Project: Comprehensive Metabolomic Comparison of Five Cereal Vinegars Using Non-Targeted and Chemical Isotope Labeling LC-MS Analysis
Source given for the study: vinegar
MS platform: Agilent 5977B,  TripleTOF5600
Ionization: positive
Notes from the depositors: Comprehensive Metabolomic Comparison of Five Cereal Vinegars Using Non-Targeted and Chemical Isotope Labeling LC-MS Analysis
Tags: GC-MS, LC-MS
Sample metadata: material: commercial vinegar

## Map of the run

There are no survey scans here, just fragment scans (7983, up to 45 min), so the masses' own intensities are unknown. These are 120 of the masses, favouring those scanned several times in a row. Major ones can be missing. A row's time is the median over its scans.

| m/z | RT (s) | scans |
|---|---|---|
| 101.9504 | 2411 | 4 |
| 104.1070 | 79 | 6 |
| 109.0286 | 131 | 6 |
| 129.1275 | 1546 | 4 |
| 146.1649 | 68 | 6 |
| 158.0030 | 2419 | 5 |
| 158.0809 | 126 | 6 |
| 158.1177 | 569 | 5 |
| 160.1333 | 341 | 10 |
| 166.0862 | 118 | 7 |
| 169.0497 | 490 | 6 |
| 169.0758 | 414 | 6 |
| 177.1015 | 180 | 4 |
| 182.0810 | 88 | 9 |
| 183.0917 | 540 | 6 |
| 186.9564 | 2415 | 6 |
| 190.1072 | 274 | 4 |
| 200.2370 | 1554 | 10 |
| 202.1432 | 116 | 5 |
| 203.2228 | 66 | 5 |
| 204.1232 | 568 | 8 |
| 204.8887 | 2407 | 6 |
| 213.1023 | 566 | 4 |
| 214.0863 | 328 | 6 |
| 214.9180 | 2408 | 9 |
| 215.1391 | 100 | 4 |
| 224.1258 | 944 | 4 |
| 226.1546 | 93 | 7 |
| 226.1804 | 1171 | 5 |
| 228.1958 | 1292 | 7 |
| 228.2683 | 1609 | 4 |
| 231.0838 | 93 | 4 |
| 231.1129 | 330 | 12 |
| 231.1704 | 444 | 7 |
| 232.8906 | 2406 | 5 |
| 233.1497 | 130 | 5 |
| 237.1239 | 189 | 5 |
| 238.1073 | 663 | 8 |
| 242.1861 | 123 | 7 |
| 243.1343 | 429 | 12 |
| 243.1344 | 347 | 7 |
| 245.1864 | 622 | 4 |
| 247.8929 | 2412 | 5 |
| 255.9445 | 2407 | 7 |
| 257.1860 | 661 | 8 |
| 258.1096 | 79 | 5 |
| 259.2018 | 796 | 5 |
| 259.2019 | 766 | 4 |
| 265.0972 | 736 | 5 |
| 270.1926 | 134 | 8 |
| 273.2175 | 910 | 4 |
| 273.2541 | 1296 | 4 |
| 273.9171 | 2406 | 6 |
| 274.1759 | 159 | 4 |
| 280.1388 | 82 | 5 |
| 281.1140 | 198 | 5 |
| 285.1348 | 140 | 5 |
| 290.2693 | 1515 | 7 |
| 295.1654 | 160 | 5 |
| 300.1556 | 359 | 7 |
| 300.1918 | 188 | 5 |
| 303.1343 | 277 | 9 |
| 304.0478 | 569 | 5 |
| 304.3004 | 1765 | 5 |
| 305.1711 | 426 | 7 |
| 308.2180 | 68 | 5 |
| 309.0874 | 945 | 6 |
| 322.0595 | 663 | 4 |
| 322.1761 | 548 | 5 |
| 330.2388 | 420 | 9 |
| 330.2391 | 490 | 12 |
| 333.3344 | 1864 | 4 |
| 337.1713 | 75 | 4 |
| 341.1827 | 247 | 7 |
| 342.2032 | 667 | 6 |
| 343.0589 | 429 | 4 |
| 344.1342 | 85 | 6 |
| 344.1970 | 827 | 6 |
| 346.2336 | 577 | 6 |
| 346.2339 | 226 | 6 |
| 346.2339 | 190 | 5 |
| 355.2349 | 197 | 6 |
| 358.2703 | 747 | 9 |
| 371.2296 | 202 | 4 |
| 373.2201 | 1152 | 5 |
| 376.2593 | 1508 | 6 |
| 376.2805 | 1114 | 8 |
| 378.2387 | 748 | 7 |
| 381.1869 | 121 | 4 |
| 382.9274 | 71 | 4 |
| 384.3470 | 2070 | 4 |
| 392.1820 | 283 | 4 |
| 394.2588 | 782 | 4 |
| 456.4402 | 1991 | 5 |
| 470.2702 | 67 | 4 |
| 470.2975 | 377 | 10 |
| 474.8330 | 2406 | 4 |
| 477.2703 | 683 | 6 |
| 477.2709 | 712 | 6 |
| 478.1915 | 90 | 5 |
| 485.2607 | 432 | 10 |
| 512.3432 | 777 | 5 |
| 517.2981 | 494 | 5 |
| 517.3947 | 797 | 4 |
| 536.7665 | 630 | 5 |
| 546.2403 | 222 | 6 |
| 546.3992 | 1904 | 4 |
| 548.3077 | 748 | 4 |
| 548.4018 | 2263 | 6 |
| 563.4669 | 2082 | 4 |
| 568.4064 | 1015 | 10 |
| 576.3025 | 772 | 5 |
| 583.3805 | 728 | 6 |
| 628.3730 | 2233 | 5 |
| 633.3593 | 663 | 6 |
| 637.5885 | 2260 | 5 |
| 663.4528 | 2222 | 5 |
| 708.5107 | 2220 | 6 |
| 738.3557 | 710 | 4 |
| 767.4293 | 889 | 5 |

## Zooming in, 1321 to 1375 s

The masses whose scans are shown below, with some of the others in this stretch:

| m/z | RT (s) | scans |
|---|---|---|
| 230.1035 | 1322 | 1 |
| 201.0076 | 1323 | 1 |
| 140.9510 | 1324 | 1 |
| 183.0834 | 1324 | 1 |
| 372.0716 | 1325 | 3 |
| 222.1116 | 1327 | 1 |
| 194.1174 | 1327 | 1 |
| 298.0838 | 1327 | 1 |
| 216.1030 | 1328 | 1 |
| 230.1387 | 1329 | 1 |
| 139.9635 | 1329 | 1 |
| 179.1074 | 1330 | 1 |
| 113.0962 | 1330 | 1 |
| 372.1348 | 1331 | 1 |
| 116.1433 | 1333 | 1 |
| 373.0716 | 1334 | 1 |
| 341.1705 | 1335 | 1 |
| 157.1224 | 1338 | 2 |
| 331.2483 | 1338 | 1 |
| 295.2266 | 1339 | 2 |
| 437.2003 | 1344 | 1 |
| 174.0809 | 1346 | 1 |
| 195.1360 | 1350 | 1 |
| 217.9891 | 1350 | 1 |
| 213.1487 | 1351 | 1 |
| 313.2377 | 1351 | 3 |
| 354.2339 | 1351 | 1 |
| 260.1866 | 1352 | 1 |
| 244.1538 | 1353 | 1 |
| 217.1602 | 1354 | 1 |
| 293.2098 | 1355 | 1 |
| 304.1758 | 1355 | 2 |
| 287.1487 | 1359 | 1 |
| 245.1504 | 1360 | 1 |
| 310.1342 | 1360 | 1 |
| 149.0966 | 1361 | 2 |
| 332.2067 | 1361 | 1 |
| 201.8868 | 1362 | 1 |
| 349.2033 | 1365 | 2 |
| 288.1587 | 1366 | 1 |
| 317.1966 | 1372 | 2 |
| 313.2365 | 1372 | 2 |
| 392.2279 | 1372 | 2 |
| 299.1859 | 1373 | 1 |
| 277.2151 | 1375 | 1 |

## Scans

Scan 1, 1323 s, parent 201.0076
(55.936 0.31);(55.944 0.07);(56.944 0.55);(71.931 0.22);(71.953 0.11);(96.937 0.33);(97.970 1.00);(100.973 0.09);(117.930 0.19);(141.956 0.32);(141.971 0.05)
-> Reads as inorganic or metal-containing ion. (p = 0.80)

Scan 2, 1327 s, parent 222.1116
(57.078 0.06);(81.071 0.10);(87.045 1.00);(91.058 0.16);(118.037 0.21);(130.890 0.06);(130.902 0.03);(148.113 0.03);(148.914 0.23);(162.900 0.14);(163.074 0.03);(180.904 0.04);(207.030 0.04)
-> Tentative composition C12H16NO3+. Another ion of the same compound would help confirm this. (p = 0.51).
Annotated peaks: m/z 87.045 C4H7O2+

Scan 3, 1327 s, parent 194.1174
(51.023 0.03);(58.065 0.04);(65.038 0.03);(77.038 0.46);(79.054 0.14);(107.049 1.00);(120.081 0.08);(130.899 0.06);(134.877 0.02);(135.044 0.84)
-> The ion is C11H16NO2+. (p = 1.00).
Annotated peaks: m/z 58.065 C3H8N+; m/z 77.038 C6H5+; m/z 79.054 C6H7+; m/z 107.049 C7H7O+ (C4H9NO lost); m/z 120.081 C8H10N+ (C3H6O2 lost); m/z 135.044 C8H7O2+ (C3H9N lost)

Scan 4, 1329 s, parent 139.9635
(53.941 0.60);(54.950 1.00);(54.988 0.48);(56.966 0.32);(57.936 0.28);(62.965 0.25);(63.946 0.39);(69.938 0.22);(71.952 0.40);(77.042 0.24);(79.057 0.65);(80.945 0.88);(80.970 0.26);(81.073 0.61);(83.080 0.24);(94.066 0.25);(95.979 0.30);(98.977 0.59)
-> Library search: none. No formula scored well.

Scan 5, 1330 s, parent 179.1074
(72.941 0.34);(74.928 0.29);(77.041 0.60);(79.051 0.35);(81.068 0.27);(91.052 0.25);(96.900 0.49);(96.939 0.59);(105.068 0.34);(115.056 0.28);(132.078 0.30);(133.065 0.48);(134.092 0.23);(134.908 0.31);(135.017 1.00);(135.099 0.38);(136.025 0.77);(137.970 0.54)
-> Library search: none. No formula scored well. Precursor loses C2H6O to 133.065.

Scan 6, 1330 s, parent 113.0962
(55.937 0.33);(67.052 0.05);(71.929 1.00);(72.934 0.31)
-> Likely formula C7H12O ([M+H]+, ion C7H13O+). Some main peaks are unassigned, so the spectrum may be mixed.

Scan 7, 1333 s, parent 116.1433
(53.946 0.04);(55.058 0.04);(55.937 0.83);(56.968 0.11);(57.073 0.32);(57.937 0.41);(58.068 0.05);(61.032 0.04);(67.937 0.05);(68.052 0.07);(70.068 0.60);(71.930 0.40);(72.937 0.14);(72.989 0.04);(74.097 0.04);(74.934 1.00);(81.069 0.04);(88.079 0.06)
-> Tentative composition C7H18N+. Some main peaks are unassigned, so the spectrum may be mixed.

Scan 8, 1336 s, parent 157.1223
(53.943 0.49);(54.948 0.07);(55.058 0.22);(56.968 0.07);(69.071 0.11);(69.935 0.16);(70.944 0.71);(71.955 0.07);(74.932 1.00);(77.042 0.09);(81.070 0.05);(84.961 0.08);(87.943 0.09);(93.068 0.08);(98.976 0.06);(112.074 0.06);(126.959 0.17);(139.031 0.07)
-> Likely formula C9H16O2 ([M+H]+, ion C9H17O2+). Some main peaks are unassigned, so the spectrum may be mixed.

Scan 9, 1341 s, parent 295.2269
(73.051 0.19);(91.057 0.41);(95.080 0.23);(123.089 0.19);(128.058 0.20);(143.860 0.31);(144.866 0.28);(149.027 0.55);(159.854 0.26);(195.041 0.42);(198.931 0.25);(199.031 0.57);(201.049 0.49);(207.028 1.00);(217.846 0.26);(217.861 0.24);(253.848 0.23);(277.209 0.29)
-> The ion is C18H31O3+. This scan alone may not settle the call. Some main peaks are unassigned, so the spectrum may be mixed.

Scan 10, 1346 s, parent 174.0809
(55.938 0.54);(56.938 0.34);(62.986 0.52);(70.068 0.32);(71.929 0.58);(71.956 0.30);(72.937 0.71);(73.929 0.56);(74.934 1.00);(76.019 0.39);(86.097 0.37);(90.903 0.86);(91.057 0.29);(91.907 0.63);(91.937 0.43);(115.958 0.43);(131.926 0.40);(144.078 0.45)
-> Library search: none. No formula scored well. By mass alone: 86.097 C5H12N+. Possible markers: 86.097 (leucine or isoleucine immonium).

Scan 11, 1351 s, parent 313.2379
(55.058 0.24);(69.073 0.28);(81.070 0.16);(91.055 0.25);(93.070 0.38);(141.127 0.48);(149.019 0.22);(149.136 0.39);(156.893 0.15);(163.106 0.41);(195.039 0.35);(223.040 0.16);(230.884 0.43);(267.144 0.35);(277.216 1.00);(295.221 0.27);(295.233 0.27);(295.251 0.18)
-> Likely formula C18H32O4 ([M+H]+, ion C18H33O4+). Some main peaks are unassigned, so the spectrum may be mixed.

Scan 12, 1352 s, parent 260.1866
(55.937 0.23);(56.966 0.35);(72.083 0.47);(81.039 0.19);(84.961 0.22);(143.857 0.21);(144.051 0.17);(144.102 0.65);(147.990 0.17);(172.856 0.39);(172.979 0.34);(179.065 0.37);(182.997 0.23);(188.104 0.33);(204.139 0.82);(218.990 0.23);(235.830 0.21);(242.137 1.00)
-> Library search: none. No formula scored well.

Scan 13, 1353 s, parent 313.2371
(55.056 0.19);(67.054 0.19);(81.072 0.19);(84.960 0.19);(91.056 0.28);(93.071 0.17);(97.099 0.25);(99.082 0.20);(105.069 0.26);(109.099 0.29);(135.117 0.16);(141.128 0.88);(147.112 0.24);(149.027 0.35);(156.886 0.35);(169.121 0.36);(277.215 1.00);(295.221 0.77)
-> Likely formula C18H32O4 ([M+H]+, ion C18H33O4+).

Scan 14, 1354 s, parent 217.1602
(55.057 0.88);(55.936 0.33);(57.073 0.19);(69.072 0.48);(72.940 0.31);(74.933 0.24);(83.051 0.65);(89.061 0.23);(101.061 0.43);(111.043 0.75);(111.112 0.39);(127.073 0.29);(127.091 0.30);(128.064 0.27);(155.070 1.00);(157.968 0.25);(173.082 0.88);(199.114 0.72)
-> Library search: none. No formula scored well.

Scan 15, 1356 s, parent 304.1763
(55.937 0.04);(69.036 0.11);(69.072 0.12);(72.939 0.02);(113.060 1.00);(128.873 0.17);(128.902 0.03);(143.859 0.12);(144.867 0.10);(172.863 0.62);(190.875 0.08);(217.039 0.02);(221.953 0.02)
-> Likely C=C(C)C(=O)OCCOCCOCCOC(=O)C(=C)C (C14H22O6, [M+NH4]+). Some main peaks are unassigned, so the spectrum may be mixed.

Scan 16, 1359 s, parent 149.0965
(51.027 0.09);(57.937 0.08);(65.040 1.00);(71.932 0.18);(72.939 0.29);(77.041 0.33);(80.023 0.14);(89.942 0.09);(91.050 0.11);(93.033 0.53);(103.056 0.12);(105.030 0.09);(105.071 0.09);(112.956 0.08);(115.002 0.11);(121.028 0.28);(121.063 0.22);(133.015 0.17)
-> Tentative composition C10H13O+. Possibly formed in the source. Some main peaks are unassigned, so the spectrum may be mixed.

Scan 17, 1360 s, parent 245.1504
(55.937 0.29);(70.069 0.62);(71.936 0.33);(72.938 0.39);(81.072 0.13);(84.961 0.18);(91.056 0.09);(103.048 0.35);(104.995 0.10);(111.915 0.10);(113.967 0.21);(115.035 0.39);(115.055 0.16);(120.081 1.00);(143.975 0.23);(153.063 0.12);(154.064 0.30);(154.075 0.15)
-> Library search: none. No formula scored well.

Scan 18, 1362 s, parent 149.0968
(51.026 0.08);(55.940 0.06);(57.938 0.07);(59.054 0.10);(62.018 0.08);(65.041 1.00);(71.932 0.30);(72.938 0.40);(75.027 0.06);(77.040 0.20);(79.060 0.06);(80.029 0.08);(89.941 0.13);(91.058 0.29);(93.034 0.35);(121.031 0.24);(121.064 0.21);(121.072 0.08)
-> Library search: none. No formula scored well. Precursor loses C4H8 to 93.034. By mass alone: 77.040 C6H5+.

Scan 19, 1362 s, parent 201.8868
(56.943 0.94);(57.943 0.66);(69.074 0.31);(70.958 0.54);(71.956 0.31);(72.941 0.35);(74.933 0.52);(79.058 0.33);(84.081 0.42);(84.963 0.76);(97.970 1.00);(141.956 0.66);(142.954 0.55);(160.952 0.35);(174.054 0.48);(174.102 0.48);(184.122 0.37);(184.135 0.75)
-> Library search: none. No formula scored well.

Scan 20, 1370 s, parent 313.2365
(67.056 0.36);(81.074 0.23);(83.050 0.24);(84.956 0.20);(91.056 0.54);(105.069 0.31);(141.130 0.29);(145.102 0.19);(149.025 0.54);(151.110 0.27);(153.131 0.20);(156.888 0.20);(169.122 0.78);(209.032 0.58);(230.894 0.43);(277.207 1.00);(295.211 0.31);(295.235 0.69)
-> Tentative composition C18H33O4+. Some main peaks are unassigned, so the spectrum may be mixed.

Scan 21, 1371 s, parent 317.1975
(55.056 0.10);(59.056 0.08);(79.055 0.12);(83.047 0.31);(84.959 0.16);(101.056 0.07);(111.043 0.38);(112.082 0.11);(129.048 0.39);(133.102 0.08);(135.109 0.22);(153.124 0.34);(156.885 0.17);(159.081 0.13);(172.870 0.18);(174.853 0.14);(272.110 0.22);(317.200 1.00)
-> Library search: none. No formula scored well. By mass alone: 133.102 C10H13+, 79.055 C6H7+.

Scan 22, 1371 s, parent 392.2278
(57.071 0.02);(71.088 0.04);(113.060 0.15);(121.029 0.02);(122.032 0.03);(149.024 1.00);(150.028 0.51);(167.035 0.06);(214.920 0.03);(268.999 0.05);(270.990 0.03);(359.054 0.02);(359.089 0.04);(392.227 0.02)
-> Tentatively C=C(C)C(=O)OCCOCCOCCOCCOCCOC(=O)C(=C)C (C18H30O8, [M+NH4]+). This scan alone may not settle the call. (p = 0.66).
Structure candidates for C18H30O8 [M+NH4]+, most likely first: 66% C=C(C)C(=O)OCCOCCOCCOCCOCCOC(=O)C(=C)C; 34% other
Annotated peaks: m/z 113.060 C6H9O2+; m/z 149.024 C8H5O3+; m/z 167.035 C8H7O4+; m/z 392.227 C18H34NO8+ (precursor)

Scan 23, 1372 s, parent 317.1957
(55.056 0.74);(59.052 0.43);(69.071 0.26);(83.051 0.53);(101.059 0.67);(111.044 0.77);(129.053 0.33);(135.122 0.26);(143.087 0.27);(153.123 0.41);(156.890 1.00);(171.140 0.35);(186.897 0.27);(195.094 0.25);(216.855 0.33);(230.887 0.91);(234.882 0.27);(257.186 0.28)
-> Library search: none. No formula scored well. By mass alone: 69.071 C5H9+, 55.056 C4H7+.

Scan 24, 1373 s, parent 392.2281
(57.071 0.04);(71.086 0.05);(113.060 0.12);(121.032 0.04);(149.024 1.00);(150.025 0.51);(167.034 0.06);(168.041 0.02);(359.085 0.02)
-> Tentatively C=C(C)C(=O)OCCOCCOCCOCCOCCOC(=O)C(=C)C (C18H30O8, [M+NH4]+). This scan alone may not settle the call. (p = 0.66).
Structure candidates for C18H30O8 [M+NH4]+, most likely first: 66% C=C(C)C(=O)OCCOCCOCCOCCOCCOC(=O)C(=C)C; 34% other
Annotated peaks: m/z 57.071 C4H9+; m/z 71.086 C5H11+; m/z 113.060 C6H9O2+; m/z 149.024 C8H5O3+; m/z 167.034 C8H7O4+

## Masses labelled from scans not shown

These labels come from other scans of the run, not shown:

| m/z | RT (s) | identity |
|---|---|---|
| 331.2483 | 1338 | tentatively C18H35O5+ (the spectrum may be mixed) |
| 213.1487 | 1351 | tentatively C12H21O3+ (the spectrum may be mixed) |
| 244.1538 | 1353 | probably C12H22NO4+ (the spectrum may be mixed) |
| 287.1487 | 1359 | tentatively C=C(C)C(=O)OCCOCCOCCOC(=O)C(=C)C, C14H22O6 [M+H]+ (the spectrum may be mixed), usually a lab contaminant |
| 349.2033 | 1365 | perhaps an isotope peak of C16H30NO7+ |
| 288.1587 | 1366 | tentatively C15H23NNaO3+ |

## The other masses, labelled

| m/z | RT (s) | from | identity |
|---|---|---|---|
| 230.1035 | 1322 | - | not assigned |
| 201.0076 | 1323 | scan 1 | probably an inorganic or metal-containing ion |
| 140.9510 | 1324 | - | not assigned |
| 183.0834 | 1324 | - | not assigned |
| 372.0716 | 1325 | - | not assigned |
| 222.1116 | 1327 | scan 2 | tentatively C12H16NO3+ |
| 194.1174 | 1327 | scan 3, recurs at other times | C11H16NO2+ (perhaps background, or a peak's tail) |
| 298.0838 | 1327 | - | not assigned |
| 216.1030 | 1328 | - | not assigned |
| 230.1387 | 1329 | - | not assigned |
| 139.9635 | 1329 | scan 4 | not assigned |
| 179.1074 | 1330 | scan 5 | not assigned |
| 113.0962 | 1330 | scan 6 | probably C7H12O [M+H]+ (the spectrum may be mixed) |
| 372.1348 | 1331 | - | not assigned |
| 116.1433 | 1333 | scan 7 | tentatively C7H18N+ (the spectrum may be mixed) |
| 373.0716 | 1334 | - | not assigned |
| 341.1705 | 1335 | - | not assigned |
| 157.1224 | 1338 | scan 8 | probably C9H16O2 [M+H]+ (the spectrum may be mixed) |
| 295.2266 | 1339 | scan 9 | probably C18H31O3+ (the spectrum may be mixed) |
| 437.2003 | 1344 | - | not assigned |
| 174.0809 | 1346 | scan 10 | not assigned |
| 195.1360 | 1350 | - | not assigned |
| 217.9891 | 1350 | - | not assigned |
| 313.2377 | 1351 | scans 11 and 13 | probably C18H32O4 [M+H]+ (the spectrum may be mixed) |
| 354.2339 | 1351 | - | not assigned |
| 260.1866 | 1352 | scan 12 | not assigned |
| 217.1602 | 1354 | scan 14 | not assigned |
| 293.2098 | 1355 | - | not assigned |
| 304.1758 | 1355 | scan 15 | likely C=C(C)C(=O)OCCOCCOCCOC(=O)C(=C)C, C14H22O6 [M+NH4]+ (the spectrum may be mixed), usually a lab contaminant |
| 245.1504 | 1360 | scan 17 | not assigned |
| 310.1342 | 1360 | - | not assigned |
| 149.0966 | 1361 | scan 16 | tentatively C10H13O+ (the spectrum may be mixed) |
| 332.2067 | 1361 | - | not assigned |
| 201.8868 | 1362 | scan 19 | not assigned |
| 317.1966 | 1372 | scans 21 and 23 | not assigned |
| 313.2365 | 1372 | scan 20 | tentatively C18H33O4+ (the spectrum may be mixed) |
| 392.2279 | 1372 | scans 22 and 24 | tentatively C=C(C)C(=O)OCCOCCOCCOCCOCCOC(=O)C(=C)C, C18H30O8 [M+NH4]+, usually a lab contaminant |
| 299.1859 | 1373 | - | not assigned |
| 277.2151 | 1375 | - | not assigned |